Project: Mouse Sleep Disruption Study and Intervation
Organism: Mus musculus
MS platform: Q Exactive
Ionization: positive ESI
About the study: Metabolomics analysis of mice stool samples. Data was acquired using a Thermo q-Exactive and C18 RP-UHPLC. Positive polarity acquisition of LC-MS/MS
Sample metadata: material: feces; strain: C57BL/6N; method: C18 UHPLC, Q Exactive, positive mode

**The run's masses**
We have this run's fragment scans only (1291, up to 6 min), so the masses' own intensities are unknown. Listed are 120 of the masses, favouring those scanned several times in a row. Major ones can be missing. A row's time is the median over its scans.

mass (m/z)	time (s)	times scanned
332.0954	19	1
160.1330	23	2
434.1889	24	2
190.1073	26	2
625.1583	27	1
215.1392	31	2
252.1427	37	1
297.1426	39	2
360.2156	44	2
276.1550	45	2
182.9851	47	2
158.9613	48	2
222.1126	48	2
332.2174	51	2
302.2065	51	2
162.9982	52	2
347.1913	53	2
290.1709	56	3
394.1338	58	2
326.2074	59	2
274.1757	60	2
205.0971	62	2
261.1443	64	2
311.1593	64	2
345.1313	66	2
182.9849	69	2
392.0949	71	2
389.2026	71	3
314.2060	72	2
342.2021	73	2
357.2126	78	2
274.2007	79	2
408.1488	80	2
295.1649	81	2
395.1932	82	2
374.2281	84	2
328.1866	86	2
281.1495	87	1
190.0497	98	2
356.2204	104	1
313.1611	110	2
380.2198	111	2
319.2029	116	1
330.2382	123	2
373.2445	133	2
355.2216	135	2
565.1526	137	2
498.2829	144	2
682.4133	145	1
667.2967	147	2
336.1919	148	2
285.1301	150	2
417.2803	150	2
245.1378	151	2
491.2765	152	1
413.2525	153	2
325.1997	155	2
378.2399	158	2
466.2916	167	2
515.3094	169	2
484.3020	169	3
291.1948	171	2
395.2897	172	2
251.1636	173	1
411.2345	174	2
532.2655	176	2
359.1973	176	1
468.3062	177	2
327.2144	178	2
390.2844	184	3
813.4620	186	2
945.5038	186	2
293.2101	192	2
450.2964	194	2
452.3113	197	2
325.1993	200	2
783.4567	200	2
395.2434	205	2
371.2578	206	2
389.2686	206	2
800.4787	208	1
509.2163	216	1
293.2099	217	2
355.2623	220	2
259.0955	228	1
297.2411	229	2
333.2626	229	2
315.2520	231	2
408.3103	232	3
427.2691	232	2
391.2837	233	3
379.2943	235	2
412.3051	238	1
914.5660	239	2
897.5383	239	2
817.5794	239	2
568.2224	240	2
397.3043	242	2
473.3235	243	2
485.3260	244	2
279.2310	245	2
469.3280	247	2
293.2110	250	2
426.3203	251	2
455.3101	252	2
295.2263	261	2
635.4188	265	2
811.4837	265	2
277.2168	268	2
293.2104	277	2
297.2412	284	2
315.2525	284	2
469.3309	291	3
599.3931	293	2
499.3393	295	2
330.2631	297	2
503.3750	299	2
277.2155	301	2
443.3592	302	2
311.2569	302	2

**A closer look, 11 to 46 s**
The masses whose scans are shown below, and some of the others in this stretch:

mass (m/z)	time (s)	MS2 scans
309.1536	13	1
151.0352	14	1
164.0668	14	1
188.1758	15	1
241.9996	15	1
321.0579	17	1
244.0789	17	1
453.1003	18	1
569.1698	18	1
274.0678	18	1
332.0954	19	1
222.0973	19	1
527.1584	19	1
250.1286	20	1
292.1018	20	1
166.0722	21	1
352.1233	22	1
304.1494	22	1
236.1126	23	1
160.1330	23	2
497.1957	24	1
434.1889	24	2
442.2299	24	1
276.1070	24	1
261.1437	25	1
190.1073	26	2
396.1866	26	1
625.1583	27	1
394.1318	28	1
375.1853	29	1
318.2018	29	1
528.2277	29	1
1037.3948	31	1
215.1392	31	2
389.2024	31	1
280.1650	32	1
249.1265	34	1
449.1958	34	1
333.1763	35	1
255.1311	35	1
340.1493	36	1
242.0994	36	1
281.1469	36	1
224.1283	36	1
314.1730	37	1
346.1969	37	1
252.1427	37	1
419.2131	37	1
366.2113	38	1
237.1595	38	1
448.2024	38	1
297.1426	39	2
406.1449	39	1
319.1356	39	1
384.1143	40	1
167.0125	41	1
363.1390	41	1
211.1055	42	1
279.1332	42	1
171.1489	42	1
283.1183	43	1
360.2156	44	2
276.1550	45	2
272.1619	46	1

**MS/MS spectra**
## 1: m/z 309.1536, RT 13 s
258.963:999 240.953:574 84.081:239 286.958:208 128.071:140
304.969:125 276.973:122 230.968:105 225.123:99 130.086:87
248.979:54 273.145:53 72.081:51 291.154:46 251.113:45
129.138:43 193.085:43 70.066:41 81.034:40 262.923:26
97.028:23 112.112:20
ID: By mass alone: 84.081 C5H10N+, 72.081 C4H10N+. Often a marker: 84.081 (lysine or pipecolate immonium); isomers are possible.

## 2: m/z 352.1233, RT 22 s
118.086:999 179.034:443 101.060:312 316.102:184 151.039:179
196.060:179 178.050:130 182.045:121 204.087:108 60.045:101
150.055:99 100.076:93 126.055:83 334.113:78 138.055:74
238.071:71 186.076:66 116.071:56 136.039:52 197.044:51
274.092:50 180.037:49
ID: Composition C13H22NO10+; not identified further. (p = 0.99)

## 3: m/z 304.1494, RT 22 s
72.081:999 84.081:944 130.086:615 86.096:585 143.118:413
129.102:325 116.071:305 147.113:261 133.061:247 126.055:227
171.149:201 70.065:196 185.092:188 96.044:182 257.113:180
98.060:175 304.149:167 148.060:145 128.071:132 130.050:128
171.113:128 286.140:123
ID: Assigned ions: 130.086 C6H12NO2+, 84.081 C5H10N+, 72.081 C4H10N+. Likely formula C12H21N3O6 ([M+H]+, ion C12H22N3O6+). (p = 0.90)

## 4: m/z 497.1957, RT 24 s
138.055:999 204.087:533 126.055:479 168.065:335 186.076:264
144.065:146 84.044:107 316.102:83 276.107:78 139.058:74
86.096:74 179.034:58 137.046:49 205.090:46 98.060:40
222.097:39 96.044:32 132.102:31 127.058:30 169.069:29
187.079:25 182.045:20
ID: [M+H]+, C19H32N2O13, C(=O)(O)C(C)OC1C(NC(C)=O)C(O)OC(CO)C1OC1OC(CO)C(O)C(O)C1NC(C)=O, (NAG)(NAM)-None [level 2]

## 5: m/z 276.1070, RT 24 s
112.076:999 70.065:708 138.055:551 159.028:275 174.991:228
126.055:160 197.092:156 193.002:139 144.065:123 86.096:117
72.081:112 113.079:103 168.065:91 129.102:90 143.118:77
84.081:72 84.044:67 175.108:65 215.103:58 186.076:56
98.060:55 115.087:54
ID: [M+H-H2O]+ of C11H19NO8; a weak lead is N-Acetylmuramic Acid, CC(=O)NC1C(O)OC(CO)C(O)C1OC(C)C(=O)O or something close to it. (p = 0.60).
Possible structures (probability): N-Acetylmuramic Acid, CC(=O)NC1C(O)OC(CO)C(O)C1OC(C)C(=O)O as [M+H-H2O]+, p=0.48; CC(O)=NC1C2OCC(O2)C(O)C1OC(C)C(=O)O as [M+H]+, p=0.20; C=CC(=O)N(C(C)=O)C1C(O)OC(CO)C(O)C1O as [M+H]+, p=0.10; none of these, p=0.22

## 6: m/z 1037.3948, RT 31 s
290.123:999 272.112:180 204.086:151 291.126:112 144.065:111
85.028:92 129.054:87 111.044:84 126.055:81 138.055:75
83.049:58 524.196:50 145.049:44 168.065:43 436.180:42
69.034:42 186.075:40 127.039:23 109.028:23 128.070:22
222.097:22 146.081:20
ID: By mass alone: 144.065 C6H10NO3+, 138.055 C7H8NO2+, 126.055 C6H8NO2+, 85.028 C4H5O2+.

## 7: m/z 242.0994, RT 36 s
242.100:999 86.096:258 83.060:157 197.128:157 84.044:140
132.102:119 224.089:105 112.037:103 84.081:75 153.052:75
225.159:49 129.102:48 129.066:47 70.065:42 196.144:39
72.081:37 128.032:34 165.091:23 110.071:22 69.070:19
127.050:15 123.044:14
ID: Likely pantothenic acid, CC(C)(CO)C(O)C(=O)NCCC(=O)O (C9H17NO5, [M+Na]+). (p = 0.74).
Possible structures for C9H17NO5 [M+Na]+ (probability): pantothenic acid, CC(C)(CO)C(O)C(=O)NCCC(=O)O, p=0.74; none of these, p=0.26

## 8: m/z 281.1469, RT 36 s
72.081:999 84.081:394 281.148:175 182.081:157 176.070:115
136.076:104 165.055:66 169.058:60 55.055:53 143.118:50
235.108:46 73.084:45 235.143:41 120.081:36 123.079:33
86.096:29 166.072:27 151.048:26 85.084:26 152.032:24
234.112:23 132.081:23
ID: [M+H]+ of C14H20N2O4; a weak lead is Val-Tyr, CC(C)C(N)C(=O)NC(Cc1ccc(O)cc1)C(=O)O or something close to it. (p = 0.57) Class: Carboxylic acids and derivatives.

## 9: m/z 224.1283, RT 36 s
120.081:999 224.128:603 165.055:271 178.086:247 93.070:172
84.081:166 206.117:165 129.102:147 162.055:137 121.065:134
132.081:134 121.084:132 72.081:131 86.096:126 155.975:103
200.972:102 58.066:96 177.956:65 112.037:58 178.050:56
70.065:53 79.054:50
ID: Best ion formula, uncertain: C12H18NO3+. (p = 0.52)

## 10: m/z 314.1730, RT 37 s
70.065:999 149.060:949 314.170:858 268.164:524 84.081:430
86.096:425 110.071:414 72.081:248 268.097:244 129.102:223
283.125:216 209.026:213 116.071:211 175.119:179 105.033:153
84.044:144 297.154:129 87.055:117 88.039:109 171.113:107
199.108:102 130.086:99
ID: Assigned ions: 268.164 C13H22N3O3+, 149.060 C9H9O2+, 84.081 C5H10N+, 70.065 C4H8N+. Likely formula C14H23N3O5 ([M+H]+, ion C14H24N3O5+). (p = 0.73)

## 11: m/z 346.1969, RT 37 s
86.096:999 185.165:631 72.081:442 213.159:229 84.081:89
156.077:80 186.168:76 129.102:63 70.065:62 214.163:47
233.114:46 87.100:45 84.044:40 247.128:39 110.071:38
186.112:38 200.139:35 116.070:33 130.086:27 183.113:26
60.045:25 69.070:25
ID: Likely formula C15H27N3O6 ([M+H]+, ion C15H28N3O6+). (p = 0.98). Class: Polypeptides.
Possible structures for C15H27N3O6 [M+H]+ (probability): Val-Leu-Asp, CC(C)CC(NC(=O)C(N)C(C)C)C(=O)NC(CC(=O)O)C(=O)O, p=0.11; Val-Ile-Asp, CCC(C)C(NC(=O)C(N)C(C)C)C(=O)NC(CC(=O)O)C(=O)O, p=0.05; Leu-Val-Asp, CC(C)CC(N)C(=O)NC(C(=O)NC(CC(=O)O)C(=O)O)C(C)C, p=0.03; none of these, p=0.81

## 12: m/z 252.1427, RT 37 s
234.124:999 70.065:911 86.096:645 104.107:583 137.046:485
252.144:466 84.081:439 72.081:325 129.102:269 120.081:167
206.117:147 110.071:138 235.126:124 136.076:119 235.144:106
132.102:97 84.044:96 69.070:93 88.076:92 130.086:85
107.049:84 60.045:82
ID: By mass alone: 104.107 C5H14NO+, 86.096 C5H12N+, 84.081 C5H10N+, 72.081 C4H10N+, 70.065 C4H8N+. Often a marker: 104.107 (choline), 86.096 (leucine or isoleucine immonium), 84.081 (lysine or pipecolate immonium); isomers are possible.

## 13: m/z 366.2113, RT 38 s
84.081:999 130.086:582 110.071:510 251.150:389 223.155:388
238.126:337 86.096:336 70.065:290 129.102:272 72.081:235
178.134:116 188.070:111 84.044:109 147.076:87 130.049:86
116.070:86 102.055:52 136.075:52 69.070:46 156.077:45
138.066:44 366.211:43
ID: [M+H]+ of C17H27N5O4; a weak lead is CC(C)CC(N)C(=O)NC(Cc1cnc[nH]1)C(=O)N1CCCC1C(=O)O or something close to it. A better scan would help confirm this. (p = 0.51).
Possible structures for C17H27N5O4 [M+H]+ (probability): CC(C)CC(N)C(=O)NC(Cc1cnc[nH]1)C(=O)N1CCCC1C(=O)O, p=0.04; CC(C)CC(NC(=O)C(N)Cc1cnc[nH]1)C(=O)N1CCCC1C(=O)O, p=0.04; CCC(C)C(NC(=O)C(N)Cc1cnc[nH]1)C(=O)N1CCCC1C(=O)O, p=0.03; none of these, p=0.89

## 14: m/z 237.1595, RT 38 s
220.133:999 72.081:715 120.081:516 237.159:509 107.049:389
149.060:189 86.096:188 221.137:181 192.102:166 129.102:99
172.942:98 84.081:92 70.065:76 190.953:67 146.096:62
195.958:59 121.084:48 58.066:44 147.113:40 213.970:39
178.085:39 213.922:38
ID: Assigned product ions: 220.133 C13H18NO2+, 120.081 C8H10N+, 107.049 C7H7O+, 72.081 C4H10N+. Tentatively N-(4-aminobutyl)-3-(4-hydroxyphenyl)propanimidic acid, NCCCCNC(=O)CCc1ccc(O)cc1 (C13H20N2O2, [M+H]+). (p = 0.63).
Possible structures for C13H20N2O2 [M+H]+ (probability): N-(4-aminobutyl)-3-(4-hydroxyphenyl)propanimidic acid, NCCCCNC(=O)CCc1ccc(O)cc1, p=0.63; N-(4-aminobutyl)-3-(2-hydroxyphenyl)propanamide, NCCCCNC(=O)CCc1ccccc1O, p=0.05; none of these, p=0.32

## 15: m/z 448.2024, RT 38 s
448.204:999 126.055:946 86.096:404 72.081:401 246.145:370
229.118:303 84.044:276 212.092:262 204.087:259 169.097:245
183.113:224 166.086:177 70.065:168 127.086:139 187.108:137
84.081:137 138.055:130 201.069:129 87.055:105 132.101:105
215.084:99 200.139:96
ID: By mass alone: 86.096 C5H12N+, 84.081 C5H10N+, 84.044 C4H6NO+, 72.081 C4H10N+, 70.065 C4H8N+. Often a marker: 86.096 (leucine or isoleucine immonium), 84.044 (glutamate or glutamine fragment), 70.065 (proline immonium); isomers are possible.

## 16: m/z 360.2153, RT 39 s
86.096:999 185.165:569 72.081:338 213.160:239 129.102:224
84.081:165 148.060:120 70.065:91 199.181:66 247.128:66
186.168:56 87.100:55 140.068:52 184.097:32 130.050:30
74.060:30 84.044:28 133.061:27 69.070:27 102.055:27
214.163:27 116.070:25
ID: [M+H]+ of C16H29N3O6; a weak lead is Leu-Val-Glu, CC(C)CC(N)C(=O)NC(C(=O)NC(CCC(=O)O)C(=O)O)C(C)C or something close to it. (p = 0.51). Class: Polypeptides.
Possible structures for C16H29N3O6 [M+H]+ (probability): Leu-Val-Glu, CC(C)CC(N)C(=O)NC(C(=O)NC(CCC(=O)O)C(=O)O)C(C)C, p=0.08; Val-Leu-Glu, CC(C)CC(NC(=O)C(N)C(C)C)C(=O)NC(CCC(=O)O)C(=O)O, p=0.06; none of these, p=0.86

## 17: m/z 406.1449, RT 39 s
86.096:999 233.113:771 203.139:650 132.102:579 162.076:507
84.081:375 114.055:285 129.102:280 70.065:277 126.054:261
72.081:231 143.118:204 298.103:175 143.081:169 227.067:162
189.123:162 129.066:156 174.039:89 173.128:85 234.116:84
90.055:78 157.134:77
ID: Formula candidates: C15H24N3O10+ 0.78; C19H24N3O5S+ 0.17. If right, neutral C15H23N3O10, [M+H]+. If C15H24N3O10+: fragment formulas: 233.113 C9H17N2O5+, 86.096 C5H12N+.

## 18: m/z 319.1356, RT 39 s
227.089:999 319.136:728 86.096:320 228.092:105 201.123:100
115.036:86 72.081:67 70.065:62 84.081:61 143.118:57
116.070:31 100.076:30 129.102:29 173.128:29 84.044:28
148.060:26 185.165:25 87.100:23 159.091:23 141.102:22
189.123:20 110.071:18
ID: By mass alone: 86.096 C5H12N+, 84.081 C5H10N+, 72.081 C4H10N+, 70.065 C4H8N+. Often a marker: 86.096 (leucine or isoleucine immonium); isomers are possible.

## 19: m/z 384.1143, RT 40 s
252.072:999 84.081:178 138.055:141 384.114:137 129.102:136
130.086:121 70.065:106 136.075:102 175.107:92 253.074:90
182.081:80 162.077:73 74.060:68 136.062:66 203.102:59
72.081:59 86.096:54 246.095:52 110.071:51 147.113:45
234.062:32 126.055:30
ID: Peaks explained: 138.055 C7H8NO2+, 84.081 C5H10N+. Likely S-N6-succinyladenosine, O=C(O)CC(Nc1ncnc2c1ncn2C1OC(CO)C(O)C1O)C(=O)O (C14H17N5O8, [M+H]+). (p = 0.90). Class: Purine nucleosides.
Possible structures for C14H17N5O8 [M+H]+ (probability): S-N6-succinyladenosine, O=C(O)CC(Nc1ncnc2c1ncn2C1OC(CO)C(O)C1O)C(=O)O, p=0.90; none of these, p=0.10

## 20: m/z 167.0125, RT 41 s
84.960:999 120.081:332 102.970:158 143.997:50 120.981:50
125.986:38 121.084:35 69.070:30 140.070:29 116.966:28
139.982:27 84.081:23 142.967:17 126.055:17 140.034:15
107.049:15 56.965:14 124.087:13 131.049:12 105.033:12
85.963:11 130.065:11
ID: Probably not a sample metabolite as such: calcium adduct ion, CaC5H7N2O2+. (p = 0.86)

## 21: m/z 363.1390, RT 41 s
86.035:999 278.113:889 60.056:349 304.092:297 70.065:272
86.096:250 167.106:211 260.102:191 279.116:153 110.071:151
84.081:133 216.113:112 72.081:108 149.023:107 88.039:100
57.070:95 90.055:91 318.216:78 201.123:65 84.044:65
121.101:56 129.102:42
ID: By mass alone: 88.039 C3H6NO2+, 86.096 C5H12N+, 84.081 C5H10N+, 72.081 C4H10N+, 70.065 C4H8N+. Often a marker: 86.096 (leucine or isoleucine immonium), 70.065 (proline immonium); isomers are possible.

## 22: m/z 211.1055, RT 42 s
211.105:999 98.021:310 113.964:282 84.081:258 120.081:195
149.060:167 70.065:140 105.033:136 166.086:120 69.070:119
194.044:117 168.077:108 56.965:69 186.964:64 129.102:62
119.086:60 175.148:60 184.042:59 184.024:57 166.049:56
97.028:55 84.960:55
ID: Likely formula C8H16N2O3 ([M+Na]+, ion C8H16N2NaO3+). A better scan would help confirm this. (p = 0.83)

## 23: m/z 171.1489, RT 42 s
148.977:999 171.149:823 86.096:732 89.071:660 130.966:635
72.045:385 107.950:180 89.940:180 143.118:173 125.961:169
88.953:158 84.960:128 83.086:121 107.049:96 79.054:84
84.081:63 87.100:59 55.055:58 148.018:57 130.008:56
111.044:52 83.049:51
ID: Peaks explained: 89.071 C3H9N2O+, 86.096 C5H12N+. Composition C9H19N2O+; not identified further.

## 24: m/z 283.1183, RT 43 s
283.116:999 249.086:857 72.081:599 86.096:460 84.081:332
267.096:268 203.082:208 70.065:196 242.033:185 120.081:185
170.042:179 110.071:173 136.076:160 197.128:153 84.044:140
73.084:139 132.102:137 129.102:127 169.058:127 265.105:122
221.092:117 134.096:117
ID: By mass alone: 120.081 C8H10N+, 86.096 C5H12N+, 84.081 C5H10N+, 72.081 C4H10N+, 70.065 C4H8N+. Often a marker: 120.081 (phenylalanine immonium), 86.096 (leucine or isoleucine immonium), 84.081 (lysine or pipecolate immonium); isomers are possible.

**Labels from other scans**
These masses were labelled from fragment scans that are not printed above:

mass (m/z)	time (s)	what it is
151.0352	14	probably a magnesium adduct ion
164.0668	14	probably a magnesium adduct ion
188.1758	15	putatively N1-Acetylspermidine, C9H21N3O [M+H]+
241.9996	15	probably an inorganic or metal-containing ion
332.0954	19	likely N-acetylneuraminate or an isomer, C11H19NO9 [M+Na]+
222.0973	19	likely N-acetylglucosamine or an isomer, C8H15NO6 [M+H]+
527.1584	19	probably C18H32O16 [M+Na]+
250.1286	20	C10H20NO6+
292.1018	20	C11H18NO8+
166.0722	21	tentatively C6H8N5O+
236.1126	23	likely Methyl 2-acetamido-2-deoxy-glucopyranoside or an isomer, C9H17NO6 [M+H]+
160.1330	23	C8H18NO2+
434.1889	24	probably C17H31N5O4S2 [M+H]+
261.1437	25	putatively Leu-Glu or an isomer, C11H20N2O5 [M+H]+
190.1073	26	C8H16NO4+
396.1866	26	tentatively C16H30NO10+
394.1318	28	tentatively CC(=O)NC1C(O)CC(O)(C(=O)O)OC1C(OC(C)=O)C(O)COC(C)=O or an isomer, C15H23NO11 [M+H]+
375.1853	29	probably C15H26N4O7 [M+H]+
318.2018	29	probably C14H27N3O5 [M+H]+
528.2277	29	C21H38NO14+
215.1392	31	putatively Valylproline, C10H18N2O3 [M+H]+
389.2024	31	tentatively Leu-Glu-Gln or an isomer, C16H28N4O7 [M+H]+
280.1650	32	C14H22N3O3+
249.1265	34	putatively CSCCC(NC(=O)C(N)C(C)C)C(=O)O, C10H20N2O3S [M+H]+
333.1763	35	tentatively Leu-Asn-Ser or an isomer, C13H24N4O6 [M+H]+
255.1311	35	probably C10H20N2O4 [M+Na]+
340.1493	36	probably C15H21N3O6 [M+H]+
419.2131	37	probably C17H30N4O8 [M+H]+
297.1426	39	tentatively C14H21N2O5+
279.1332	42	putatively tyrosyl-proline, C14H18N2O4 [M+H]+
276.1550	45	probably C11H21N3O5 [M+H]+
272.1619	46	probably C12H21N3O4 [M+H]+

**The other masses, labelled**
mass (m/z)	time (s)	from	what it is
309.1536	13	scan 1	no label
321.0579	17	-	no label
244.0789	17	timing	probably [M+Na]+ of the molecule that gives 222.0973 (likely N-acetylglucosamine or an isomer)
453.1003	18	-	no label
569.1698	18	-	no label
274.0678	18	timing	probably [M+K]+ of the molecule that gives 236.1126 (likely Methyl 2-acetamido-2-deoxy-glucopyranoside or an isomer)
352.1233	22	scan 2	C13H22NO10+
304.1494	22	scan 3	probably C12H21N3O6 [M+H]+
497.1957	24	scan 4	putatively (NAG)(NAM)-None, C19H32N2O13 [M+H]+
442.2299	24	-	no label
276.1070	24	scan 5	tentatively N-Acetylmuramic Acid or an isomer, C11H19NO8 [M+H-H2O]+
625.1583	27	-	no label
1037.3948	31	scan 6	no label
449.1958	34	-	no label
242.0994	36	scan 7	likely pantothenic acid, C9H17NO5 [M+Na]+
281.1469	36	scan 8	tentatively Val-Tyr or an isomer, C14H20N2O4 [M+H]+
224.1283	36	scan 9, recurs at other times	tentatively C12H18NO3+ (perhaps background, or a peak's tail)
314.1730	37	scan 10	probably C14H23N3O5 [M+H]+
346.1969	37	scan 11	probably C15H27N3O6 [M+H]+
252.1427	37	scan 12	no label
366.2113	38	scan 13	tentatively CC(C)CC(N)C(=O)NC(Cc1cnc[nH]1)C(=O)N1CCCC1C(=O)O or an isomer, C17H27N5O4 [M+H]+
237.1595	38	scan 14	tentatively N-(4-aminobutyl)-3-(4-hydroxyphenyl)propanimidic acid, C13H20N2O2 [M+H]+
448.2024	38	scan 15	no label
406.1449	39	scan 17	no label
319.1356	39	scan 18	no label
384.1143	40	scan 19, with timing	likely S-N6-succinyladenosine, C14H17N5O8 [M+H]+, though it may just be [M+2Na-H]+ of the molecule that gives 340.1493 (C15H21N3O6)
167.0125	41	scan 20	probably a calcium adduct ion
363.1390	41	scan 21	no label
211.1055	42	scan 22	probably C8H16N2O3 [M+Na]+
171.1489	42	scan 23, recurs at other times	probably C9H19N2O+ (perhaps background, or a peak's tail)
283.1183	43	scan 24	no label
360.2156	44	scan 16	tentatively Leu-Val-Glu or an isomer, C16H29N3O6 [M+H]+

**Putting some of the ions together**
- At 19 s, 2 masses probably come from one molecule, likely N-acetylglucosamine or an isomer (C8H15NO6): 222.0973 [M+H]+ and 244.0789 [M+Na]+.
- At 23 s, 2 masses probably come from one molecule, likely Methyl 2-acetamido-2-deoxy-glucopyranoside or an isomer (C9H17NO6): 236.1126 [M+H]+ and 274.0678 [M+K]+.